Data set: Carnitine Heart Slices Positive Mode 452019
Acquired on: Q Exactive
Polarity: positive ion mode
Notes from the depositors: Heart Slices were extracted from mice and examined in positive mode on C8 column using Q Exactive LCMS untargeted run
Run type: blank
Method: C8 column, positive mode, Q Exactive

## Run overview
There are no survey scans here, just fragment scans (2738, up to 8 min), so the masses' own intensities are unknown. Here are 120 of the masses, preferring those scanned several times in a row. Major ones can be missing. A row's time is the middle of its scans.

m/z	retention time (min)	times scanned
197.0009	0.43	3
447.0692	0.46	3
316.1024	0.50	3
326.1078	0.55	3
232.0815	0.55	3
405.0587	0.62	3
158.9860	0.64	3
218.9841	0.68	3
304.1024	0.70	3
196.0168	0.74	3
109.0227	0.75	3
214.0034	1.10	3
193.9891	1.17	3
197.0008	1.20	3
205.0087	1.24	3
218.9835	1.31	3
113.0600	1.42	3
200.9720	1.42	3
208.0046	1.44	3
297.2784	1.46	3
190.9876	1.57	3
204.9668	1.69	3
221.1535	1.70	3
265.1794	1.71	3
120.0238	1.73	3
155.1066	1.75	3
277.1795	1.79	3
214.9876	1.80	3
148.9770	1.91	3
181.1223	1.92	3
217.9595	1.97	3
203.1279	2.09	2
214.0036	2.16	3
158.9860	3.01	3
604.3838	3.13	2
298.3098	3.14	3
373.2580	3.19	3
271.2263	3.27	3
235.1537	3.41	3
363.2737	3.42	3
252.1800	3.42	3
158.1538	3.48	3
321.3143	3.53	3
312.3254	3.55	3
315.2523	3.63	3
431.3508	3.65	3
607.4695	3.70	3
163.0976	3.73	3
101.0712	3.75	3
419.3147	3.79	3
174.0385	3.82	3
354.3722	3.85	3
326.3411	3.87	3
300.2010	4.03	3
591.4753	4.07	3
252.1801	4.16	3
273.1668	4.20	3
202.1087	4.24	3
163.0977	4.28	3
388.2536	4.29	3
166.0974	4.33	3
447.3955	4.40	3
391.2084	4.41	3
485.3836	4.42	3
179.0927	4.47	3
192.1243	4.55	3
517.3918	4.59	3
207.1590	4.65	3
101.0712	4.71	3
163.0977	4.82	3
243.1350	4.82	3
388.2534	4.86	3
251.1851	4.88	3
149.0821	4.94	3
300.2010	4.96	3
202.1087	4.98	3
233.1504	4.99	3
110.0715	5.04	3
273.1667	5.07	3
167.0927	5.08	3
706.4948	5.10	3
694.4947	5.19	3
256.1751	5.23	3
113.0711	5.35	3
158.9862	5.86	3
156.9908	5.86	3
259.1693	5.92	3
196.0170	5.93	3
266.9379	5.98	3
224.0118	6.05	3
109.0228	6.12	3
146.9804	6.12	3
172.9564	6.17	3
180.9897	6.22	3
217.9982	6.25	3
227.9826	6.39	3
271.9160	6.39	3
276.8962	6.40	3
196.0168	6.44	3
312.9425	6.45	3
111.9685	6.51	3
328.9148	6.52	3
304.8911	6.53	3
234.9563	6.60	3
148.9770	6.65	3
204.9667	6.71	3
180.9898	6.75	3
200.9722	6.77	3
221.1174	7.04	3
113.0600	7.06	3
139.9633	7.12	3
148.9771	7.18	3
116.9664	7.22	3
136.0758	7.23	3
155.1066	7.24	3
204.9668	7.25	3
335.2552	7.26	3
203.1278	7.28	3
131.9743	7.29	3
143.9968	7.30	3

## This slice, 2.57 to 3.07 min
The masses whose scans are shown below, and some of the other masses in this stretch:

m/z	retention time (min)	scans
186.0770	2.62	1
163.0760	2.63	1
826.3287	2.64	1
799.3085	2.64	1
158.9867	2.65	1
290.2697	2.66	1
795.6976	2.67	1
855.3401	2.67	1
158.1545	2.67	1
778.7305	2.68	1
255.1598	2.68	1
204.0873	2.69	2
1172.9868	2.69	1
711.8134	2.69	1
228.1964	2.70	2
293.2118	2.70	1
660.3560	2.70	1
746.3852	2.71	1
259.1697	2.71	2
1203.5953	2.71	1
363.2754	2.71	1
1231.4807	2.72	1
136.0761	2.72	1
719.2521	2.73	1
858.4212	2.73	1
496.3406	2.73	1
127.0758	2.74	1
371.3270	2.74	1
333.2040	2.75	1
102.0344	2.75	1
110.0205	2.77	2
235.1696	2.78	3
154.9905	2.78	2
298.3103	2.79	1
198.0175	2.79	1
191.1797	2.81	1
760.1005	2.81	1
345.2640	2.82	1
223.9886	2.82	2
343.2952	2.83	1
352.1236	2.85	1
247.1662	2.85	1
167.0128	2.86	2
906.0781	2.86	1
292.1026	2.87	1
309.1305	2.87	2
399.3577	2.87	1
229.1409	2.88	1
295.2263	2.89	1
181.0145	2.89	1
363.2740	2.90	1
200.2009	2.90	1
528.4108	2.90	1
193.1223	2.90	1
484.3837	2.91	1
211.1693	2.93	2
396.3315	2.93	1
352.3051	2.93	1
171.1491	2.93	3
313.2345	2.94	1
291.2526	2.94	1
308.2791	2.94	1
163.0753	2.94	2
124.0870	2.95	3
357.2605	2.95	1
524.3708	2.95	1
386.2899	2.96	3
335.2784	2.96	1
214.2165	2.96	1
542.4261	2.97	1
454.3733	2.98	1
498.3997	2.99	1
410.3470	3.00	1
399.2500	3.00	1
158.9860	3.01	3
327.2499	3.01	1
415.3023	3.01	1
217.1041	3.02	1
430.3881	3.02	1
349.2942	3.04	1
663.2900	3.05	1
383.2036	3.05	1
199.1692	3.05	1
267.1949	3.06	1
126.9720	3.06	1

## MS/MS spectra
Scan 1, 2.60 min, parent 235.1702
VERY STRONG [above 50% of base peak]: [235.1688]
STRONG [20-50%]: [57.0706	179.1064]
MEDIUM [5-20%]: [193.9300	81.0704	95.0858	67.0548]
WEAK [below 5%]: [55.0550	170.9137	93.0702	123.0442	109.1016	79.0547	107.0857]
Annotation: Likely formula C15H22O2 ([M+H]+, ion C15H23O2+).
Ranked candidates for C15H22O2 [M+H]+:
- 3,5-Ditert-butyl-4-hydroxybenzaldehyde, CC(C)(C)c1cc(C=O)cc(C(C)(C)C)c1O: 0.11
- 3,5-Di-tert-butylsalicylaldehyde, CC(C)(C)c1cc(C=O)c(O)c(C(C)(C)C)c1: 0.11
- 3,5-Di-tert-butylbenzoic acid, CC(C)(C)c1cc(C(=O)O)cc(C(C)(C)C)c1: 0.04
- not listed: 0.74

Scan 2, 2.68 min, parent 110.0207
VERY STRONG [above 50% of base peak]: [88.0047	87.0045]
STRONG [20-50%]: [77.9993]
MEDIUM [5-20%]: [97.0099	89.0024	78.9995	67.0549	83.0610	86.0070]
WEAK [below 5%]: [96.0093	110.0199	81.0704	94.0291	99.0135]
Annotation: No confident formula. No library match.

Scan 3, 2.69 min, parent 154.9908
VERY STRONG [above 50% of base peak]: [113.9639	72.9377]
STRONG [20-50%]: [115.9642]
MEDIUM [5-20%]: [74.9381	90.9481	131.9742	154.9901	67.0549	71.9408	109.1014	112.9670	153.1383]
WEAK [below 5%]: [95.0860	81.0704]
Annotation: Reads as inorganic or metal-containing ion.

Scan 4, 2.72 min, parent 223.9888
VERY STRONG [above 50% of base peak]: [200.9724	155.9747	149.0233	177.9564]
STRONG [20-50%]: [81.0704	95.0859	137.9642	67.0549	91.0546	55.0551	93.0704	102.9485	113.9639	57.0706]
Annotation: Reads as inorganic or metal-containing ion. A better scan would help confirm this.

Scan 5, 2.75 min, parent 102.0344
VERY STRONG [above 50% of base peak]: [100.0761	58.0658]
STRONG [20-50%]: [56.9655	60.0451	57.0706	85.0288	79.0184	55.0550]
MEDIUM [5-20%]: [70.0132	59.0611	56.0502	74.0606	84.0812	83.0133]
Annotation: No confident formula. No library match.

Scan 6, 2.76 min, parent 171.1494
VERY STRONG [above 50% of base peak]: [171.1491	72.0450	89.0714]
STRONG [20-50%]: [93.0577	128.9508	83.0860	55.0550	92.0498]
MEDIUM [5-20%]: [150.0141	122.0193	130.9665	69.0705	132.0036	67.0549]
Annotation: Peaks explained: 89.0714 C3H9N2O+, 72.0450 C3H6NO+. Likely formula C9H18N2O ([M+H]+, ion C9H19N2O+).

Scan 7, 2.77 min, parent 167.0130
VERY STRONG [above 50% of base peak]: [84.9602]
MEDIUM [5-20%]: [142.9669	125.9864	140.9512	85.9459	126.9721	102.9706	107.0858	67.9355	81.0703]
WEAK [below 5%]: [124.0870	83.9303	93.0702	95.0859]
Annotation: Reads as inorganic or metal-containing ion. A better scan would help confirm this.

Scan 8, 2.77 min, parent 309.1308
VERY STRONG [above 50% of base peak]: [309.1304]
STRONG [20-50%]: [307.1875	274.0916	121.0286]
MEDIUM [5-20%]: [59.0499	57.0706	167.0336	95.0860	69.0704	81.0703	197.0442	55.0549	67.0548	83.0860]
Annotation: Best ion formula, uncertain: C14H22NaO6+. Another ion of the same compound would help confirm this.

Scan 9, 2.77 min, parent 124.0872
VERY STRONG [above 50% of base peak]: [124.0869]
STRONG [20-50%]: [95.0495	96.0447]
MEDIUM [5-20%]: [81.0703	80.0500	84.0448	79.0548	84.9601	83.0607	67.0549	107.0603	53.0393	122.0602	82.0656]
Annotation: Precursor loses NH3 to 107.0603. Likely formula C6H9N3 ([M+H]+, ion C6H10N3+).

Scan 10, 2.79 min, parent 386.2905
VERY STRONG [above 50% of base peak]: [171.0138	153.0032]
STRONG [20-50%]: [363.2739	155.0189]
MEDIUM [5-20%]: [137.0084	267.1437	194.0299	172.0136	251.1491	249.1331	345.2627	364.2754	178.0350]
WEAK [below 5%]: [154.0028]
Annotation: Best ion formula, uncertain: C21H40NO5+. A better scan would help confirm this. Some main peaks are unassigned, so the spectrum may be mixed.

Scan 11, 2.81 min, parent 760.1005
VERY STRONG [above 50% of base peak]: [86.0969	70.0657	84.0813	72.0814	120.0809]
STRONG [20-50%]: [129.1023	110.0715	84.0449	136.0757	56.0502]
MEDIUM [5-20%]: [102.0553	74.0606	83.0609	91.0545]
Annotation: Low-mass fragments fit 120.0809 C8H10N+, 86.0969 C5H12N+, 84.0813 C5H10N+, 72.0814 C4H10N+, 70.0657 C4H8N+. No confident formula. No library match.

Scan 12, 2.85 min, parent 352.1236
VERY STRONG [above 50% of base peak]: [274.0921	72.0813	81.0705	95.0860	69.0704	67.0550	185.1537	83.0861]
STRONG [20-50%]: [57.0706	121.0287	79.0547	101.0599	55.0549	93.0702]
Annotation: Assigned ions: 274.0921 C11H16NO7+, 81.0705 C6H9+, 72.0813 C4H10N+. Best ion formula, uncertain: C13H22NO10+.

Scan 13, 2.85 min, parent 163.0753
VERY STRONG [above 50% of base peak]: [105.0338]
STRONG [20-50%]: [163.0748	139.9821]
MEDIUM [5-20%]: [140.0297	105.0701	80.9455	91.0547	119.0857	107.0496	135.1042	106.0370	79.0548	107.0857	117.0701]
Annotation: Likely formula C10H10O2 ([M+H]+, ion C10H11O2+).
Ranked candidates for C10H10O2 [M+H]+:
- Allyl benzoate, C=CCOC(=O)c1ccccc1: 0.33
- Benzoylacetone, CC(=O)CC(=O)c1ccccc1: 0.20
- cyclopropyl benzoate, O=C(OC1CC1)c1ccccc1: 0.13
- not listed: 0.34

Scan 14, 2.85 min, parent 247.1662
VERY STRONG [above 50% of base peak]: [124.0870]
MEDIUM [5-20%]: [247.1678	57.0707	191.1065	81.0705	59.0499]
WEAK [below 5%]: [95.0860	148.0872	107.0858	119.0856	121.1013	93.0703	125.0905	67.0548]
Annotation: Best ion formula, uncertain: C12H19N6+.

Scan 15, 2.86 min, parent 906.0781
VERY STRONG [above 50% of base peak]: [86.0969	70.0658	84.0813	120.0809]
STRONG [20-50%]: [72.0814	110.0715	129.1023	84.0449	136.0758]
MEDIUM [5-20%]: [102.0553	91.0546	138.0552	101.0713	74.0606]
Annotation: Low-mass fragments fit 120.0809 C8H10N+, 86.0969 C5H12N+, 84.0813 C5H10N+, 72.0814 C4H10N+, 70.0658 C4H8N+. No confident formula. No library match.

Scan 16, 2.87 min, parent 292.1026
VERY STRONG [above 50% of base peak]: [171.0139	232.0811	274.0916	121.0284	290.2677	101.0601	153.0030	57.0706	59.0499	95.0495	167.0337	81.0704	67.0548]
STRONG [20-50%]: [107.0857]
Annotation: Fragments: 274.0916 C11H16NO7+, 232.0811 C9H14NO6+. Composition C11H18NO8+; not identified further.

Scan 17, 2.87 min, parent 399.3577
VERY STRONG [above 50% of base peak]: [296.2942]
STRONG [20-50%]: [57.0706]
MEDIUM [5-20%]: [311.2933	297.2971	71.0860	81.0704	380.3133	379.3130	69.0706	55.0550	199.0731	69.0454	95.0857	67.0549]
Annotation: Assigned ions: 296.2942 C19H38NO+, 81.0704 C6H9+, 71.0860 C5H11+, 57.0706 C4H9+. Likely pendecamaine, CCCCCCCCCCCCCCCC(=O)NCCC[N+](C)(C)CC(=O)[O-] or a close isomer (C23H46N2O3, [M+H]+).

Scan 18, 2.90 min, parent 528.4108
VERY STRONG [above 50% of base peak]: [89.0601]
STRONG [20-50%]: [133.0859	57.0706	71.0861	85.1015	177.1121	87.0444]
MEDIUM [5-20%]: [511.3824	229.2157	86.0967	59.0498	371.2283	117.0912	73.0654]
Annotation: Assigned product ions: 133.0859 C6H13O3+, 89.0601 C4H9O2+. [M+NH4]+ of C26H54O9; a weak lead is CCCCCCCCCCOCCOCCOCCOCCOCCOCCOCCOCCO or something close to it.

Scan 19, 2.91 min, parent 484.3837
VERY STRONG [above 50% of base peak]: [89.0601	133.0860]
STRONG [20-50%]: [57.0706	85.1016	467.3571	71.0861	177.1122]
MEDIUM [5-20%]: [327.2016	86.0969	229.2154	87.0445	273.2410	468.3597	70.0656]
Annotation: Precursor loses NH3 to 467.3571. Assigned ions: 133.0860 C6H13O3+, 89.0601 C4H9O2+, 85.1016 C6H13+, 57.0706 C4H9+. [M+NH4]+ of C24H50O8; a weak lead is CCCCCCCCCCOCCOCCOCCOCCOCCOCCOCCO or something close to it.

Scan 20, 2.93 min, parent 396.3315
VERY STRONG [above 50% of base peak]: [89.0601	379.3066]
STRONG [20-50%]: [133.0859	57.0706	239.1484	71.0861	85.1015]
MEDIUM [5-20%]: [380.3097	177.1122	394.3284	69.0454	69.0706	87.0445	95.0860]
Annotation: Precursor loses NH3 to 379.3066. [M+NH4]+ of C20H42O6; a weak lead is 2-[2-[2-[2-(2-decoxyethoxy)ethoxy]ethoxy]ethoxy]ethanol, CCCCCCCCCCOCCOCCOCCOCCOCCO or something close to it. Likely class: Organooxygen compounds.

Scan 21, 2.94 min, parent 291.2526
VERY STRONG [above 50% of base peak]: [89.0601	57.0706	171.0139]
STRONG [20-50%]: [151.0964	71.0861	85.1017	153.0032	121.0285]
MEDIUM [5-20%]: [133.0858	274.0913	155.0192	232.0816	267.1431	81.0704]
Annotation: Likely formula C16H34O4 ([M+H]+, ion C16H35O4+).

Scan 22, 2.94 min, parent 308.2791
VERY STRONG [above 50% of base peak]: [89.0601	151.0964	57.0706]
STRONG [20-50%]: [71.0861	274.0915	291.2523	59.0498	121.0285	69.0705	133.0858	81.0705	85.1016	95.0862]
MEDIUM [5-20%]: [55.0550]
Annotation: Comes out with scan 21, and the two masses fit one molecule, C16H34O4, as [M+H]+ there and [M+NH4]+ here. That would make the ion C16H38NO4+.
Ranked candidates for C16H34O4 [M+NH4]+:
- 2-[2-(2-decoxyethoxy)ethoxy]ethanol, CCCCCCCCCCOCCOCCOCCO: 0.43
- not listed: 0.57

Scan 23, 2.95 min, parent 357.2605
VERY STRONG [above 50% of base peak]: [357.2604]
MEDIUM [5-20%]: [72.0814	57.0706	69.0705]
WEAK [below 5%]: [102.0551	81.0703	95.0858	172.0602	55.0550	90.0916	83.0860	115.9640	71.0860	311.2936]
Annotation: Low-mass fragments fit 102.0551 C4H8NO2+, 95.0858 C7H11+, 81.0703 C6H9+, 72.0814 C4H10N+, 69.0705 C5H9+. No confident formula. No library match.

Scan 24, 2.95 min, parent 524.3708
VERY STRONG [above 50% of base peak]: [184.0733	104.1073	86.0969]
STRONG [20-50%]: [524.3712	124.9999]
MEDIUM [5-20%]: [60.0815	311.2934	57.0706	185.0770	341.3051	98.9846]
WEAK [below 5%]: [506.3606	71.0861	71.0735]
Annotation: LPC 18:0, C26H54NO7P, [M+H]+; lysophosphatidylcholine by its class-specific fragments.

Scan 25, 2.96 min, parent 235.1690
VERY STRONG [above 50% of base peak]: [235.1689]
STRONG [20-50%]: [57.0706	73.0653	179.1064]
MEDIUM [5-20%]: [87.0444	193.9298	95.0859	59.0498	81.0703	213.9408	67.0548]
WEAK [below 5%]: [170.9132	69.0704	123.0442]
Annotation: Likely formula C15H22O2 ([M+H]+, ion C15H23O2+).
Ranked candidates for C15H22O2 [M+H]+:
- 3,5-Di-tert-butylsalicylaldehyde, CC(C)(C)c1cc(C=O)c(O)c(C(C)(C)C)c1: 0.08
- 3,5-Ditert-butyl-4-hydroxybenzaldehyde, CC(C)(C)c1cc(C=O)cc(C(C)(C)C)c1O: 0.05
- not listed: 0.87

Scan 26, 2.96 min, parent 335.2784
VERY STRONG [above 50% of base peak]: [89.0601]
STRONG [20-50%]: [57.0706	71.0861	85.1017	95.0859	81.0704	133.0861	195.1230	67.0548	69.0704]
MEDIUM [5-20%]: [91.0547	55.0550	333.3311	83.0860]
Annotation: Best ion formula, uncertain: C18H39O5+.

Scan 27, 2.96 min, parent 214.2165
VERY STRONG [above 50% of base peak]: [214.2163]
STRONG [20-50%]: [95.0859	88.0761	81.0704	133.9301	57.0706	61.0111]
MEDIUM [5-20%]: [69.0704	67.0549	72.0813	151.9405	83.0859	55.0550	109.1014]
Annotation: Composition C13H28NO+; not identified further.

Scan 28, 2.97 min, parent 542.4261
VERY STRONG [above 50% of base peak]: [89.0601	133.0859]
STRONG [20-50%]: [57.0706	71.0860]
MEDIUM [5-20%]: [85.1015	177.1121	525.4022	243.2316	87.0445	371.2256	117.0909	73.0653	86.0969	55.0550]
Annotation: Precursor loses NH3 to 525.4022. Assigned product ions: 133.0859 C6H13O3+, 89.0601 C4H9O2+. [M+NH4]+ of C27H56O9; a weak lead is CCCCCCCCCCCOCCOCCOCCOCCOCCOCCOCCOCCO or something close to it. Likely class: Organooxygen compounds.

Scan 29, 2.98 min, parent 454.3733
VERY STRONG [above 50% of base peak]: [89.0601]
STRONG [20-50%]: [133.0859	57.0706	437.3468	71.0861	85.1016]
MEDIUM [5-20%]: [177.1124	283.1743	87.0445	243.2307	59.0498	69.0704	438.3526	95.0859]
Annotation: Precursor loses NH3 to 437.3468. [M+NH4]+ of C23H48O7; a weak lead is CCCCCCCCCCCOCCOCCOCCOCCOCCOCCO or something close to it.

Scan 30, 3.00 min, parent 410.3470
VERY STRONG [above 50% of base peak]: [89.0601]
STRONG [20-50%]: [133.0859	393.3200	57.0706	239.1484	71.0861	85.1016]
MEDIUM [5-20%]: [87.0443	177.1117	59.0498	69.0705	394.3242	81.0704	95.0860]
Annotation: [M+NH4]+ of C21H44O6; a weak lead is 2-[2-[2-[2-(2-undecoxyethoxy)ethoxy]ethoxy]ethoxy]ethanol, CCCCCCCCCCCOCCOCCOCCOCCOCCO or something close to it.

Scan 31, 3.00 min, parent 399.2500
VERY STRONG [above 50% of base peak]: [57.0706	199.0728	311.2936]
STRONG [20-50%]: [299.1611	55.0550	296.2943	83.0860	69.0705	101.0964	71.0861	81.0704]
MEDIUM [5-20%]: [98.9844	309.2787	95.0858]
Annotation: [M+H]+ of C18H39O7P; a weak lead is Tri(butoxyethyl)phosphate, CCCCOCCOP(=O)(OCCOCCCC)OCCOCCCC or something close to it.
Ranked candidates for C18H39O7P [M+H]+:
- Tri(butoxyethyl)phosphate, CCCCOCCOP(=O)(OCCOCCCC)OCCOCCCC: 0.41
- not listed: 0.59

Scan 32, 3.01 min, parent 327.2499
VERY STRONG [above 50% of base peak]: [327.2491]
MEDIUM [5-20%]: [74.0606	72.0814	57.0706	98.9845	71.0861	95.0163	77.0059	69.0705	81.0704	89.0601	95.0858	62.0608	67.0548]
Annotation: Low-mass fragments fit 74.0606 C3H8NO+, 72.0814 C4H10N+, 71.0861 C5H11+, 69.0705 C5H9+, 57.0706 C4H9+. No confident formula. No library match.

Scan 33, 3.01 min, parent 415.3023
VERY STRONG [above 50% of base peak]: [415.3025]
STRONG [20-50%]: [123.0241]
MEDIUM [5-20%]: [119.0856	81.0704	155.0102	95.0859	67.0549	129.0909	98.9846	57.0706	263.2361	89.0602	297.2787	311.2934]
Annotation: Comes out with scan 30, and together they fit one molecule, C21H44O6, as [M+NH4]+ there and [M+Na]+ here. So this ion is probably C21H44NaO6+.

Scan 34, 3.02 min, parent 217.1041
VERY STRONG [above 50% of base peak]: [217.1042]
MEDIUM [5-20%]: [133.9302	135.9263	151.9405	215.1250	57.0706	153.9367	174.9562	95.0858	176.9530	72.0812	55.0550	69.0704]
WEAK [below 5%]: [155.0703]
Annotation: Best ion formula, uncertain: C8H18NaO5+. The call may need more than this one scan.

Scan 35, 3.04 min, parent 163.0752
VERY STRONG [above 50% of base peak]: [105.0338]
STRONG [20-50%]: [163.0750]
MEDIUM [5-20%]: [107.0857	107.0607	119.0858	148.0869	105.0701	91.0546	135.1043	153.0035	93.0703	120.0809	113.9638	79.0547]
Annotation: Peaks explained: 119.0858 C9H11+, 107.0857 C8H11+, 105.0338 C7H5O+. Likely formula C10H10O2 ([M+H]+, ion C10H11O2+).
Ranked candidates for C10H10O2 [M+H]+:
- Allyl benzoate, C=CCOC(=O)c1ccccc1: 0.33
- Benzoylacetone, CC(=O)CC(=O)c1ccccc1: 0.19
- 1-(7-methoxycyclohepta-1,3,4,6-tetraen-1-yl)ethanone, COC1=CC=C=CC=C1C(C)=O: 0.08
- not listed: 0.40

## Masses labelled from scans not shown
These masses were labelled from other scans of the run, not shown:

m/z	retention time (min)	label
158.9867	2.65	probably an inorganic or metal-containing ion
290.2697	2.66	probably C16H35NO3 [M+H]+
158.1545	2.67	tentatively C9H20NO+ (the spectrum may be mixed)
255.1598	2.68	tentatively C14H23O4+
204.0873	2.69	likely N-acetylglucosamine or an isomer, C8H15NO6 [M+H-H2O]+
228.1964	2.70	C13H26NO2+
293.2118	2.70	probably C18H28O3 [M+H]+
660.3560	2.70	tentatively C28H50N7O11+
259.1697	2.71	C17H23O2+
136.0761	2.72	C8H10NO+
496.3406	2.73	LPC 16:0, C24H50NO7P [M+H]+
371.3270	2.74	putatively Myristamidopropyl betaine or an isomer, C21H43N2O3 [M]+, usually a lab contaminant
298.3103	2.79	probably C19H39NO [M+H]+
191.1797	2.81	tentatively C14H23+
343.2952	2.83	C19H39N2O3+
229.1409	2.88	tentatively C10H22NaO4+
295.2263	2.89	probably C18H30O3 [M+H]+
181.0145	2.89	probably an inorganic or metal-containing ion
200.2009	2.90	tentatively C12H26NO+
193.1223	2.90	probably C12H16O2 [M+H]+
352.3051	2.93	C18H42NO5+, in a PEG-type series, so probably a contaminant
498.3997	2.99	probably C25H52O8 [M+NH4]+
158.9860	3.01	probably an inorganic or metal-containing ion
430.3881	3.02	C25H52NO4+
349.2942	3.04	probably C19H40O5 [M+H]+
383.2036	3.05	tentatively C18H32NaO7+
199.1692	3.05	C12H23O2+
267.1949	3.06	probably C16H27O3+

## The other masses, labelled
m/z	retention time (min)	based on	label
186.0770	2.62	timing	probably [M+H-2H2O]+ of the molecule that gives 204.0873 (likely N-acetylglucosamine or an isomer)
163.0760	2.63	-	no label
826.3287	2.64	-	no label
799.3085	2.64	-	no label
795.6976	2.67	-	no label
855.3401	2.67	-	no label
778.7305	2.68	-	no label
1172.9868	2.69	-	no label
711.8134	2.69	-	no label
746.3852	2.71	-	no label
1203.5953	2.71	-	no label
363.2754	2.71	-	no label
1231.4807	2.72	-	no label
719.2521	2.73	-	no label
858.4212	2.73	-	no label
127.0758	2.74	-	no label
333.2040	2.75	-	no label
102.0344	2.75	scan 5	no label
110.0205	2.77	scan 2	no label
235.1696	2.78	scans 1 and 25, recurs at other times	probably C15H22O2 [M+H]+ (perhaps background, or a peak's tail)
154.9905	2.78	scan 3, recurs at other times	probably an inorganic or metal-containing ion (perhaps background, or a peak's tail)
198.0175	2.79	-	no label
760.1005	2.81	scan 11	no label
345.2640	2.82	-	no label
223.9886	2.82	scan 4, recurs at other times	probably an inorganic or metal-containing ion (perhaps background, or a peak's tail)
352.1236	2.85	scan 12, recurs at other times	tentatively C13H22NO10+ (perhaps background, or a peak's tail)
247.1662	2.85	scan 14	tentatively C12H19N6+
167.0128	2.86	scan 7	probably an inorganic or metal-containing ion
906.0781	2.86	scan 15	no label
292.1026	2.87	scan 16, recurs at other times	C11H18NO8+ (perhaps background, or a peak's tail)
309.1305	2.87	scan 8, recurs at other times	tentatively C14H22NaO6+ (perhaps background, or a peak's tail)
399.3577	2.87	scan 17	likely pendecamaine or an isomer, C23H46N2O3 [M+H]+, usually a lab contaminant
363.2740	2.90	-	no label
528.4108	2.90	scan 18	tentatively CCCCCCCCCCOCCOCCOCCOCCOCCOCCOCCOCCO or an isomer, C26H54O9 [M+NH4]+, usually a lab contaminant
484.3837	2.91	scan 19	tentatively CCCCCCCCCCOCCOCCOCCOCCOCCOCCOCCO or an isomer, C24H50O8 [M+NH4]+, usually a lab contaminant
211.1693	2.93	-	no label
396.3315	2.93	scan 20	tentatively 2-[2-[2-[2-(2-decoxyethoxy)ethoxy]ethoxy]ethoxy]ethanol or an isomer, C20H42O6 [M+NH4]+, usually a lab contaminant
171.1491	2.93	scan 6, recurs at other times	probably C9H18N2O [M+H]+ (perhaps background, or a peak's tail)
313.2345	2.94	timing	probably [M+Na]+ of the molecule that gives 291.2526 (C16H34O4)
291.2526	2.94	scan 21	probably C16H34O4 [M+H]+
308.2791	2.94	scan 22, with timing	probably [M+NH4]+ of the molecule that gives 291.2526 (C16H34O4)
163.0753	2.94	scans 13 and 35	probably C10H10O2 [M+H]+
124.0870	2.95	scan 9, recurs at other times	probably C6H9N3 [M+H]+ (perhaps background, or a peak's tail)
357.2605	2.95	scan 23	no label
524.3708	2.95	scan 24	LPC 18:0, C26H54NO7P [M+H]+
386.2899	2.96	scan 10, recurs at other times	tentatively C21H40NO5+ (the spectrum may be mixed) (perhaps background, or a peak's tail)
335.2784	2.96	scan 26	tentatively C18H39O5+
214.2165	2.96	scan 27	C13H28NO+
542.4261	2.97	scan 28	tentatively CCCCCCCCCCCOCCOCCOCCOCCOCCOCCOCCOCCO or an isomer, C27H56O9 [M+NH4]+, usually a lab contaminant
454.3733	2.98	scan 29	tentatively CCCCCCCCCCCOCCOCCOCCOCCOCCOCCO or an isomer, C23H48O7 [M+NH4]+, usually a lab contaminant
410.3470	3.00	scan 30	tentatively 2-[2-[2-[2-(2-undecoxyethoxy)ethoxy]ethoxy]ethoxy]ethanol or an isomer, C21H44O6 [M+NH4]+, usually a lab contaminant
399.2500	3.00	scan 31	tentatively Tri(butoxyethyl)phosphate or an isomer, C18H39O7P [M+H]+, usually a lab contaminant
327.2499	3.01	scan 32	no label
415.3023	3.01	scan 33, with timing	probably [M+Na]+ of the molecule that gives 410.3470 (C21H44O6), usually a lab contaminant
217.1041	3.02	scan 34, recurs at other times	tentatively C8H18NaO5+ (perhaps background, or a peak's tail)
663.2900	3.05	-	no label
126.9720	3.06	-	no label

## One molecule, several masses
- At 2.69 min, 2 masses probably come from one molecule, likely N-acetylglucosamine or an isomer (C8H15NO6): 204.0873 [M+H-H2O]+ and 186.0770 [M+H-2H2O]+.
- At 2.94 min, 3 masses probably come from one molecule, C16H34O4: 291.2526 [M+H]+, 313.2345 [M+Na]+ and 308.2791 [M+NH4]+.
- At 3.00 min, 2 masses probably come from one molecule, tentatively 2-[2-[2-[2-(2-undecoxyethoxy)ethoxy]ethoxy]ethoxy]ethanol or an isomer (C21H44O6), usually a lab contaminant: 410.3470 [M+NH4]+ and 415.3023 [M+Na]+.